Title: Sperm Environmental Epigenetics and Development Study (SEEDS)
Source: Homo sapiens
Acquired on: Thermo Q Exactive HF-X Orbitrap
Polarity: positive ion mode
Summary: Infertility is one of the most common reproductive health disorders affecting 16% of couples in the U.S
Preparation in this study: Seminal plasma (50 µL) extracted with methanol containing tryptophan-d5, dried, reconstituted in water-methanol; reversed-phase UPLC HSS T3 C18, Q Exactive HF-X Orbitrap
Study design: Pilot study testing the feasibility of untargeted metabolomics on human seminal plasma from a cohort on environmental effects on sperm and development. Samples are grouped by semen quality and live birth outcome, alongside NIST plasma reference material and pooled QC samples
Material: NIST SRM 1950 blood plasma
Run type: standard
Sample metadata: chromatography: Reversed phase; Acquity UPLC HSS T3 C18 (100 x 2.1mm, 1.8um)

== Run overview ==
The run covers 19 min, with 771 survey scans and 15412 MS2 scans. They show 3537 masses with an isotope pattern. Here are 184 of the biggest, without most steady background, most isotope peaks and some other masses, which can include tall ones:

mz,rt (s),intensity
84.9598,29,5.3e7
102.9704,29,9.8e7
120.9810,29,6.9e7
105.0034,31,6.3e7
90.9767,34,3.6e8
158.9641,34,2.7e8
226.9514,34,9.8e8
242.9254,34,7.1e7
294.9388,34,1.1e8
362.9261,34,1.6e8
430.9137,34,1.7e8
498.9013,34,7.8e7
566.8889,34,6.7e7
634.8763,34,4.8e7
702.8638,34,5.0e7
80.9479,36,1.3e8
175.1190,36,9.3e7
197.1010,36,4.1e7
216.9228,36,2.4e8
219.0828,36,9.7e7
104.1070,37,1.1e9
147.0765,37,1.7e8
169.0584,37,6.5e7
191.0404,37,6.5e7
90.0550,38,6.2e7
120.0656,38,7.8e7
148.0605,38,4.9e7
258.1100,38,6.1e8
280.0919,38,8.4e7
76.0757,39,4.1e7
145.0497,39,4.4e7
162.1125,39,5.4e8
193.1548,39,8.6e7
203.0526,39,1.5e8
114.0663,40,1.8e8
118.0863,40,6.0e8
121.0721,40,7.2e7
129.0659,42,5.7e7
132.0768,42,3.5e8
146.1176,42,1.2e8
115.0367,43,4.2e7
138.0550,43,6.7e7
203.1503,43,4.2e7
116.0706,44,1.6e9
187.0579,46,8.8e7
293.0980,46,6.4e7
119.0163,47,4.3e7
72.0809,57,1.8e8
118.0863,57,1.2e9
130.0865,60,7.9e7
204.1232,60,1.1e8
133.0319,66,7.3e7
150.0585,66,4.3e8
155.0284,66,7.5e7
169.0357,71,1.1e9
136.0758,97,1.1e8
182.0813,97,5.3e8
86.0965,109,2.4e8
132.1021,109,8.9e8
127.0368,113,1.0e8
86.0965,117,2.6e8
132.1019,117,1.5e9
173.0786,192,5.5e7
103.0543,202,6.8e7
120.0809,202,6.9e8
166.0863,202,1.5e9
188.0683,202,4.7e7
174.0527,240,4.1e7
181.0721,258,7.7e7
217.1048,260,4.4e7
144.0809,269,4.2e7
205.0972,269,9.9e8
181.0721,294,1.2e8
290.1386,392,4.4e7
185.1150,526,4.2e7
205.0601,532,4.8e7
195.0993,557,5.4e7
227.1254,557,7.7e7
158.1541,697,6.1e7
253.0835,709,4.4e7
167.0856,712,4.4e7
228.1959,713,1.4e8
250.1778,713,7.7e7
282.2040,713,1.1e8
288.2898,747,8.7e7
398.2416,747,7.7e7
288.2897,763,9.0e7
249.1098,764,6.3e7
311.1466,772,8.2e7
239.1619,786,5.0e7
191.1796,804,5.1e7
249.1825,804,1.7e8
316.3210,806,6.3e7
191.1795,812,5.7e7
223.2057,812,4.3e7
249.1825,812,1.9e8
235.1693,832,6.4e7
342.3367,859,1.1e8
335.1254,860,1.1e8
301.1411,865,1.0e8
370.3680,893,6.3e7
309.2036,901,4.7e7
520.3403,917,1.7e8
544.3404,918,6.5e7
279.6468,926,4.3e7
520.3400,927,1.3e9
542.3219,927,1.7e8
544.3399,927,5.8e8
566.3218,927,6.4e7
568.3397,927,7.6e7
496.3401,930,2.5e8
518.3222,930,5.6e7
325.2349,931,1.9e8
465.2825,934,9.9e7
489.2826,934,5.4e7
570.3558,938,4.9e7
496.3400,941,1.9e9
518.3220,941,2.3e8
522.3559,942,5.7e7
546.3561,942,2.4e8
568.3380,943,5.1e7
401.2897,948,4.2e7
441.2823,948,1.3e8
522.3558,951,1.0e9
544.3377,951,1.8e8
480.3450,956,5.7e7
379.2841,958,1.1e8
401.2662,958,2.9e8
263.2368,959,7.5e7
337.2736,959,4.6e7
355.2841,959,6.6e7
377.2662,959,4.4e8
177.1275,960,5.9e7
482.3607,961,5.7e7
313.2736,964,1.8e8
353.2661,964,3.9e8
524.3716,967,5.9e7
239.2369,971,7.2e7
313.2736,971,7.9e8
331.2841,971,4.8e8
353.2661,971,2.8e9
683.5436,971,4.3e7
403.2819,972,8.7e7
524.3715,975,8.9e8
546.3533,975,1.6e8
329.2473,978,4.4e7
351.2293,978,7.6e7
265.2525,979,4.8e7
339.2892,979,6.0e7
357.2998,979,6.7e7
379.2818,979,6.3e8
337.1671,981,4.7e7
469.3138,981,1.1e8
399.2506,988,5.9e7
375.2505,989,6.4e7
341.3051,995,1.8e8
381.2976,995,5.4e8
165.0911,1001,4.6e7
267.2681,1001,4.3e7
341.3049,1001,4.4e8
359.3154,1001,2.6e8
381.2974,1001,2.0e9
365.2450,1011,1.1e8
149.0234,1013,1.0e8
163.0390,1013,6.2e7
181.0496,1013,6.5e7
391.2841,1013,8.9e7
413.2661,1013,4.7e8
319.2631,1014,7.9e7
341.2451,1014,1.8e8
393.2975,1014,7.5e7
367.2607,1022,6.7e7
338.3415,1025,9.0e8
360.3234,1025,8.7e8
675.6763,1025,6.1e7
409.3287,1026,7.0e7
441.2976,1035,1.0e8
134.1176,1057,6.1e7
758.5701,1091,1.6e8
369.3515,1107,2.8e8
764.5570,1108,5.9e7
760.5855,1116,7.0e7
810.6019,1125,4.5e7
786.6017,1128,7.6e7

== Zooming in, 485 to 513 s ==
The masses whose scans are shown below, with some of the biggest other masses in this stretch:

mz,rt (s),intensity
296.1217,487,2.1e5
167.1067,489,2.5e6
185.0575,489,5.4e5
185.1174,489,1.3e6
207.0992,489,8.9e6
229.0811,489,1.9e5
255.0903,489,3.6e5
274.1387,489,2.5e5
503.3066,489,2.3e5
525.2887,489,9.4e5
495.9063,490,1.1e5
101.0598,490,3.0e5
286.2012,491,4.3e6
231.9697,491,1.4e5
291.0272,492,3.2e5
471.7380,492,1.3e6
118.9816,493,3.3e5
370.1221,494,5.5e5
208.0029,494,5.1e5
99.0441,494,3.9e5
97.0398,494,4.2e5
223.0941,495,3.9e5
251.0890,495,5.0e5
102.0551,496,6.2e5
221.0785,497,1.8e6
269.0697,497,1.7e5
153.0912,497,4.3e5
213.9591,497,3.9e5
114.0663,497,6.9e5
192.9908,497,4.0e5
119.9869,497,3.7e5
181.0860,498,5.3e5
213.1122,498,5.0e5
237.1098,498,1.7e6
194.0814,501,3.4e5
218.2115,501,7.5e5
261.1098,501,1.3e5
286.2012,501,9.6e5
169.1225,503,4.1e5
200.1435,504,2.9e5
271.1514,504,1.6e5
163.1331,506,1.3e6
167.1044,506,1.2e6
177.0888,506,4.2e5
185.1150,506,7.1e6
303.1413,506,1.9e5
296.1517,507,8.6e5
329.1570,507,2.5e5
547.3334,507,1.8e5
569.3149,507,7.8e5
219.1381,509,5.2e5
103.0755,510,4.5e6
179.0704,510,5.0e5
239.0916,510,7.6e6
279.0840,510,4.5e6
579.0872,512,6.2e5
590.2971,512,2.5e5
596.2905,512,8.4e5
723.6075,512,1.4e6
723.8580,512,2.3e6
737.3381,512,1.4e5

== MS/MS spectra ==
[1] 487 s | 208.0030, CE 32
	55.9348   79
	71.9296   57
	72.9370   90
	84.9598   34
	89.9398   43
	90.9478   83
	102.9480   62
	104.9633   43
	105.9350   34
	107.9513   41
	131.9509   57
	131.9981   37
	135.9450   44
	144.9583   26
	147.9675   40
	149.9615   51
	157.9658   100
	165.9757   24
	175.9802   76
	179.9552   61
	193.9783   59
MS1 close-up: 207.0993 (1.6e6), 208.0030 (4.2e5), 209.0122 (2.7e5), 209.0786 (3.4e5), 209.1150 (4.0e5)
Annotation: Likely inorganic or metal-containing ion. The spectrum may be mixed.

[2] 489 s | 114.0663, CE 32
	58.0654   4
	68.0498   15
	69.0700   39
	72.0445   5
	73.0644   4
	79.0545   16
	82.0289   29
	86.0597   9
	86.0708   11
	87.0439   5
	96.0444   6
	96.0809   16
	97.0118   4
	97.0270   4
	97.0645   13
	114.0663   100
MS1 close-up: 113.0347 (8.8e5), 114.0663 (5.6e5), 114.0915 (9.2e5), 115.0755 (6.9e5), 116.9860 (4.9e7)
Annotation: The ion is C4H8N3O+. The spectrum may be mixed.

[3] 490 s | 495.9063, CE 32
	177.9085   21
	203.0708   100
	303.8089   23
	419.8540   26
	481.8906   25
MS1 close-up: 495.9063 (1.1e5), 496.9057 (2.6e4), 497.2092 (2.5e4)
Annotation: Likely inorganic or metal-containing ion.

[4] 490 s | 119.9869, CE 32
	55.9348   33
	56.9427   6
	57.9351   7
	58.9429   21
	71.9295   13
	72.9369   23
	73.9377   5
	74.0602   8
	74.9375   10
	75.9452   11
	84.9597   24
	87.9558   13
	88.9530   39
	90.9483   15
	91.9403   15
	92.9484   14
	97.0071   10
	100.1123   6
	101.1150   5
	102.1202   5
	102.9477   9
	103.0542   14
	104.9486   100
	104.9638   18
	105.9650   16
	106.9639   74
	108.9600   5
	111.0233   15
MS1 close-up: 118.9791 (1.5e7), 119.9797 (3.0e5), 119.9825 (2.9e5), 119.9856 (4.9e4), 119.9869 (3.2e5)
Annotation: Likely inorganic or metal-containing ion. The spectrum may be mixed.

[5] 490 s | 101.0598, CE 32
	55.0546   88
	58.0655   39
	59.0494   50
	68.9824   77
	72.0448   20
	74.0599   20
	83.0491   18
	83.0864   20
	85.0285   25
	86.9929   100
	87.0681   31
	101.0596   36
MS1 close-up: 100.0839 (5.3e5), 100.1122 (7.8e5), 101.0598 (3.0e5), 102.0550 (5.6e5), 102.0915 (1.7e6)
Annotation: The ion is C5H9O2+. The spectrum may be mixed.

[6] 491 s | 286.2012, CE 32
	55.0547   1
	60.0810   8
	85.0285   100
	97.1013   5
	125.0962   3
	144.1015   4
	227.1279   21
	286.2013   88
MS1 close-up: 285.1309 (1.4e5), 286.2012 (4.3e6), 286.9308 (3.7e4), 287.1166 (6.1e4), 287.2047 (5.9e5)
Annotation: The ion is C15H28NO4+. Class: Fatty Acyls.
Peak formulas, by exact mass: 286.2013 = precursor; 227.1279 = C12H19O4+; 97.1013 = C7H13+; 85.0285 = C4H5O2+; 60.0810 = C3H10N+

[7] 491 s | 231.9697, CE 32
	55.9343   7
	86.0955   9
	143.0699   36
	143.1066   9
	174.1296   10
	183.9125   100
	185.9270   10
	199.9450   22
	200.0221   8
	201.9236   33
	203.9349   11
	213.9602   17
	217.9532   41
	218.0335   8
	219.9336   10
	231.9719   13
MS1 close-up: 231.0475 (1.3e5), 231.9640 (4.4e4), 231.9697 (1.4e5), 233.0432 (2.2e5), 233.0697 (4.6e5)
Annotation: Likely inorganic or metal-containing ion.

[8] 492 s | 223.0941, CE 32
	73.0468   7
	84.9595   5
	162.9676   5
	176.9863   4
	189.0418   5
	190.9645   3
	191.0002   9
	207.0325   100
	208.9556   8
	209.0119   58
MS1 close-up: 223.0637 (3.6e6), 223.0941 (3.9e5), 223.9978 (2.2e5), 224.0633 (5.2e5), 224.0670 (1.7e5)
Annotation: Likely siloxane background ion. The spectrum may be mixed.

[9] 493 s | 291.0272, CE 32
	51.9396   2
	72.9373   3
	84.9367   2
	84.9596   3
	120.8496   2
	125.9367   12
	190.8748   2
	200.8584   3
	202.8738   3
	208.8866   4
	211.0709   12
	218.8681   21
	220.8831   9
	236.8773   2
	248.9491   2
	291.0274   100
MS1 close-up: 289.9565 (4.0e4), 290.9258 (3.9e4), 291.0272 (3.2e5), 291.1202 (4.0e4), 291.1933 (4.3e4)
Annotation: Likely inorganic or metal-containing ion.

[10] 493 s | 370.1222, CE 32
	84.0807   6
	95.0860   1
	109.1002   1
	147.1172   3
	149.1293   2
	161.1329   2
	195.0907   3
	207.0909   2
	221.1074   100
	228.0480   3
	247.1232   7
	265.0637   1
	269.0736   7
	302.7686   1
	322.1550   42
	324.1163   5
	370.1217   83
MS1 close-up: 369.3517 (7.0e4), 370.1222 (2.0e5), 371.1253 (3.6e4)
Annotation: C19H20N3O3S+; most likely C19H19N3O3S as [M+H]+. No structure assigned. Class: Benzothiazepines.
Peak formulas, by exact mass: 370.1217 = precursor; 324.1163 = C18H18N3OS+; 322.1550 = C19H20N3O2+; 269.0736 = C15H13N2OS+; 247.1232 = C17H15N2+; 221.1074 = C15H13N2+; 84.0807 = C5H10N+
Structure candidates for C19H19N3O3S [M+H]+, most likely first: O=C(O)CN1CCN(C2=Nc3ccccc3S(=O)c3ccccc32)CC1 (in silico) (0.22); something else (0.78)

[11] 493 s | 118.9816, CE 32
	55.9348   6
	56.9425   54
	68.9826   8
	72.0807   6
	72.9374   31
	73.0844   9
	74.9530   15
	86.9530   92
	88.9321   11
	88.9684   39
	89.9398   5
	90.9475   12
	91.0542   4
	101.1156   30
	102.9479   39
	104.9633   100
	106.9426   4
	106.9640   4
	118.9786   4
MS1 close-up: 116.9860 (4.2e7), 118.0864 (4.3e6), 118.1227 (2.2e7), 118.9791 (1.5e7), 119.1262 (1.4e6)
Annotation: Likely inorganic or metal-containing ion.

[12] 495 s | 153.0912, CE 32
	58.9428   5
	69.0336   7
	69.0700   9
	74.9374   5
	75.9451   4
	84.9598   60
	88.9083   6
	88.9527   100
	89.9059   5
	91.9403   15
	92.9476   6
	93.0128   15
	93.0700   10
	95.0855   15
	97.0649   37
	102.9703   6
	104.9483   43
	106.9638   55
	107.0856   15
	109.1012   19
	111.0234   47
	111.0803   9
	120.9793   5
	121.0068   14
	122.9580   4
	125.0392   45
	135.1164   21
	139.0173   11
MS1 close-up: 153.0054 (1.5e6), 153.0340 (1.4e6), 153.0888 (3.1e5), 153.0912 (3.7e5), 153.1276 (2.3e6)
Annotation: Tentative composition C9H13O2+. Some main peaks are unassigned, so the spectrum may be mixed. The spectrum may be mixed.

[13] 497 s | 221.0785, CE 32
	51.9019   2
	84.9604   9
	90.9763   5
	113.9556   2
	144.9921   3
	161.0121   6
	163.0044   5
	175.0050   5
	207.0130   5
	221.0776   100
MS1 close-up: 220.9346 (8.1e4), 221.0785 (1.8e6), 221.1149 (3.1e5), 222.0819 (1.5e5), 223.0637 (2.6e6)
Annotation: Tentative composition C10H14NaO4+. Another ion of the same compound would help confirm this.

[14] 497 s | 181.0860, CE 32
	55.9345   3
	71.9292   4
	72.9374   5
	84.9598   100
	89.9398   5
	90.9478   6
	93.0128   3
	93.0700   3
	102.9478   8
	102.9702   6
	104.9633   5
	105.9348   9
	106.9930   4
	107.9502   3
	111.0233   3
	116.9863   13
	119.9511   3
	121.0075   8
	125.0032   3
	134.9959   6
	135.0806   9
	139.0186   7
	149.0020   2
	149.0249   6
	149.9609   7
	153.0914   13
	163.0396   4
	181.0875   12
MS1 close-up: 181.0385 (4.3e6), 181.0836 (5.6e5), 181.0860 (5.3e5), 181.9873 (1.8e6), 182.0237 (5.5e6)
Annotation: The ion is C10H13O3+. Possibly formed in the source. Some main peaks are unassigned, so the spectrum may be mixed. The spectrum may be mixed.

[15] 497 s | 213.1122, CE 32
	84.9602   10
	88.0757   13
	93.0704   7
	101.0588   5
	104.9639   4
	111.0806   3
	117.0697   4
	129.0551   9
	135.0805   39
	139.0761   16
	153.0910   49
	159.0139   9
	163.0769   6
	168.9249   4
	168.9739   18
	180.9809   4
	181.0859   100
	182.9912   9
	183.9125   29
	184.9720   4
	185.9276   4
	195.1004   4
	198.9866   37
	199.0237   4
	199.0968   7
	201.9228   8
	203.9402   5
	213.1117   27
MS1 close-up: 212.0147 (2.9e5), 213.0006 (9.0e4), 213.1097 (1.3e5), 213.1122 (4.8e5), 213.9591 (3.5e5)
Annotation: The ion is C11H17O4+.
Peak formulas, by exact mass: 213.1117 = precursor; 199.0968 = C10H15O4+; 181.0859 = C10H13O3+; 153.0910 = C9H13O2+; 139.0761 = C8H11O2+; 135.0805 = C9H11O+; 129.0551 = C6H9O3+; 101.0588 = C5H9O2+; 93.0704 = C7H9+

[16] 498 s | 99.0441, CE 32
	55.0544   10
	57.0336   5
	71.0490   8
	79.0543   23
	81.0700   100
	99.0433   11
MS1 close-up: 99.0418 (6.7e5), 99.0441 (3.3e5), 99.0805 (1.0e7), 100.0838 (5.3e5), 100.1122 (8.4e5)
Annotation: Tentative composition C5H7O2+. Possibly formed in the source. The spectrum may be mixed.

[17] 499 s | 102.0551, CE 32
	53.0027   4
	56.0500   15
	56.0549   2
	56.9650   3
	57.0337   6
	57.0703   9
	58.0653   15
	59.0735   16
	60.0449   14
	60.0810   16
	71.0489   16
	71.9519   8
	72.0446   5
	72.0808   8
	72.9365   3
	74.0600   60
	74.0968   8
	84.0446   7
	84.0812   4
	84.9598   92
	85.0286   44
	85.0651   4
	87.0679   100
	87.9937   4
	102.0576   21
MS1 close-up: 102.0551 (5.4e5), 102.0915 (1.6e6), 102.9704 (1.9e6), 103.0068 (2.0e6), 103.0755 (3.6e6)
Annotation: C4H8NO2+; most likely C4H7NO2 as [M+H]+. No structure assigned. The spectrum may be mixed.

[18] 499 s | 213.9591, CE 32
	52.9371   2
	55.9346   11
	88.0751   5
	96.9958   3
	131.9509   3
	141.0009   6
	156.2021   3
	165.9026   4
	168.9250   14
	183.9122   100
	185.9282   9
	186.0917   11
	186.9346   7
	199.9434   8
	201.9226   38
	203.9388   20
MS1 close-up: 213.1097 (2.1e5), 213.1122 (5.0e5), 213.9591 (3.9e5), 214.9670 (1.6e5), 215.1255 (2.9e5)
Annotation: Likely inorganic or metal-containing ion.

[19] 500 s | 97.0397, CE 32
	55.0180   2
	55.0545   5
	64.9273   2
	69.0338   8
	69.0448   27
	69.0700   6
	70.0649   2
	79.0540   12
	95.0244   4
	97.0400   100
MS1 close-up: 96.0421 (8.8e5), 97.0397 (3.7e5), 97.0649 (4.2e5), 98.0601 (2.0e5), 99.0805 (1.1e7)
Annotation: C4H5N2O+; most likely C4H4N2O as [M+H]+. No structure assigned. The spectrum may be mixed.

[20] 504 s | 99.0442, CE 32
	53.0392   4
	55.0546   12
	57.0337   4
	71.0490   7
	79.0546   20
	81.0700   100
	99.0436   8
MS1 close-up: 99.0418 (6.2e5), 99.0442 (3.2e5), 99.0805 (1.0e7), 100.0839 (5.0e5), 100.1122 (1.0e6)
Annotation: Tentative composition C5H7O2+. Possibly formed in the source. The spectrum may be mixed.

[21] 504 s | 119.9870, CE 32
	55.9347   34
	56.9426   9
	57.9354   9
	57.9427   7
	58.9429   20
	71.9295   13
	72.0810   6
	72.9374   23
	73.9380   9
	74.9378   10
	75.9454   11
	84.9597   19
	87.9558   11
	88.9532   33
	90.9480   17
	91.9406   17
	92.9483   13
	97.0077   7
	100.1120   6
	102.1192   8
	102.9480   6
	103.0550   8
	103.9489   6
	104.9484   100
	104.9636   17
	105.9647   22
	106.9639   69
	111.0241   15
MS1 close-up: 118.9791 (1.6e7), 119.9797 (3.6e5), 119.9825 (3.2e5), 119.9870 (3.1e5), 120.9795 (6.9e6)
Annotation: Likely inorganic or metal-containing ion. The spectrum may be mixed.

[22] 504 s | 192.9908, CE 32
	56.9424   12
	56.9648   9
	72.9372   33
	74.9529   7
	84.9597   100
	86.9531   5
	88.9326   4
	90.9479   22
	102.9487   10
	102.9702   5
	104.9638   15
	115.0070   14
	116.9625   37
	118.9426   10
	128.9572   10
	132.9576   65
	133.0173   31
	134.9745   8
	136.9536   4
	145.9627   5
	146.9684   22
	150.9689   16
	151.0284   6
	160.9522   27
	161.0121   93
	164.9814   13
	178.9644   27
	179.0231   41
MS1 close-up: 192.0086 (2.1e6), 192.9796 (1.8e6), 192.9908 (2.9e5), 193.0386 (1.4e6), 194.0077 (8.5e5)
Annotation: Likely inorganic or metal-containing ion. The spectrum may be mixed.

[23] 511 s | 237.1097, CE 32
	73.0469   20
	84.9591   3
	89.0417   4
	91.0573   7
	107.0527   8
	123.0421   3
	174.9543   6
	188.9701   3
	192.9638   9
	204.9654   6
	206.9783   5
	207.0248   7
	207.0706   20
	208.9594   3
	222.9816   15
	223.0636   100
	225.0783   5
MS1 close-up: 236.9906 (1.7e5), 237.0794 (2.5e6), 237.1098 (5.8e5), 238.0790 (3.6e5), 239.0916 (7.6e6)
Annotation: Likely siloxane background ion. The spectrum may be mixed.

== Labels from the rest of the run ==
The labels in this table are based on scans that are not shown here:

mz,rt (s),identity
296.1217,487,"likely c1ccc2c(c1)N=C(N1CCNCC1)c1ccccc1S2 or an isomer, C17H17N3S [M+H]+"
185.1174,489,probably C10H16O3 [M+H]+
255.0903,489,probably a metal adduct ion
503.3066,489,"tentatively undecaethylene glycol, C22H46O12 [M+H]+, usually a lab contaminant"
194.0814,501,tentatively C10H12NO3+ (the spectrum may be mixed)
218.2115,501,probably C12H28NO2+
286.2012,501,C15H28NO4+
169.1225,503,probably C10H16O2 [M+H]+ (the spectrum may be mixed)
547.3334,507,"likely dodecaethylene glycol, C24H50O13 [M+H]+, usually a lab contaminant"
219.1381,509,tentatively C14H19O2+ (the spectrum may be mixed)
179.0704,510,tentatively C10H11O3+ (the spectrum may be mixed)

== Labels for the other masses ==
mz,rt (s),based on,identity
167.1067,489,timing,probably [M+H-H2O]+ of the molecule that gives 185.1174 (C10H16O3)
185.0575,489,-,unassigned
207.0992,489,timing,probably [M+Na]+ of the molecule that gives 185.1174 (C10H16O3)
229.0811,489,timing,probably [M+2Na-H]+ of the molecule that gives 185.1174 (C10H16O3)
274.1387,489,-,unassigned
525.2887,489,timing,"probably [M+Na]+ of the molecule that gives 503.3066 (tentatively undecaethylene glycol), usually a lab contaminant"
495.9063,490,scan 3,probably an inorganic or metal-containing ion
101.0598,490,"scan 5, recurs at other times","probably C5H9O2+ (the spectrum may be mixed) (perhaps background, or a peak's tail)"
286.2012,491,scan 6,C15H28NO4+
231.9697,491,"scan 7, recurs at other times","probably an inorganic or metal-containing ion (perhaps background, or a peak's tail)"
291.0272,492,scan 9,probably an inorganic or metal-containing ion
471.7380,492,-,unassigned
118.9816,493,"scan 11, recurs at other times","probably an inorganic or metal-containing ion (perhaps background, or a peak's tail)"
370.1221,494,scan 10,probably C19H19N3O3S [M+H]+
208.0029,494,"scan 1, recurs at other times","probably an inorganic or metal-containing ion (perhaps background, or a peak's tail)"
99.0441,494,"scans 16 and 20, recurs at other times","tentatively C5H7O2+ (the spectrum may be mixed) (perhaps background, or a peak's tail)"
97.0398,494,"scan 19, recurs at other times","probably C4H4N2O [M+H]+ (the spectrum may be mixed) (perhaps background, or a peak's tail)"
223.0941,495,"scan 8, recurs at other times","probably a siloxane background ion (perhaps background, or a peak's tail)"
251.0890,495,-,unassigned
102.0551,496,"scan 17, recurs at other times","probably C4H7NO2 [M+H]+ (the spectrum may be mixed) (perhaps background, or a peak's tail)"
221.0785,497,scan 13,tentatively C10H14NaO4+
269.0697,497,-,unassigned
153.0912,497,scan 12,tentatively C9H13O2+ (the spectrum may be mixed)
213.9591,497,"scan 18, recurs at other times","probably an inorganic or metal-containing ion (perhaps background, or a peak's tail)"
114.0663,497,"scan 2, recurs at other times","probably C4H8N3O+ (the spectrum may be mixed) (perhaps background, or a peak's tail)"
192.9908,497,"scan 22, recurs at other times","probably an inorganic or metal-containing ion (perhaps background, or a peak's tail)"
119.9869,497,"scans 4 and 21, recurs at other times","probably an inorganic or metal-containing ion (perhaps background, or a peak's tail)"
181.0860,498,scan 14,probably C10H13O3+ (the spectrum may be mixed)
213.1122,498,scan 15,C11H17O4+
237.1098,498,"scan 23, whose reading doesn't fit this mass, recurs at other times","unassigned (perhaps background, or a peak's tail)"
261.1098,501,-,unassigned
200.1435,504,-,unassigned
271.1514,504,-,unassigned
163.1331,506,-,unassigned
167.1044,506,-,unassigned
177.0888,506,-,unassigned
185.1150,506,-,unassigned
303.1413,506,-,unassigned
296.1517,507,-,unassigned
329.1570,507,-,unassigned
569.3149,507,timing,"probably [M+Na]+ of the molecule that gives 547.3334 (likely dodecaethylene glycol), usually a lab contaminant"
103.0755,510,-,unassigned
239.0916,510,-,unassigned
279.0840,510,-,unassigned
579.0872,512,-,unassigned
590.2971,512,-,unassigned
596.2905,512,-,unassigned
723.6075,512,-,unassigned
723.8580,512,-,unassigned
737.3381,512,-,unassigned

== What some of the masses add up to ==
- At 489 s, 2 masses probably come from one molecule, tentatively undecaethylene glycol (C22H46O12), usually a lab contaminant: 503.3066 [M+H]+ and 525.2887 [M+Na]+.
- At 489 s, 4 masses probably come from one molecule, C10H16O3: 185.1174 [M+H]+, 207.0992 [M+Na]+, 167.1067 [M+H-H2O]+ and 229.0811 [M+2Na-H]+.
- At 507 s, 2 masses probably come from one molecule, likely dodecaethylene glycol (C24H50O13), usually a lab contaminant: 547.3334 [M+H]+ and 569.3149 [M+Na]+.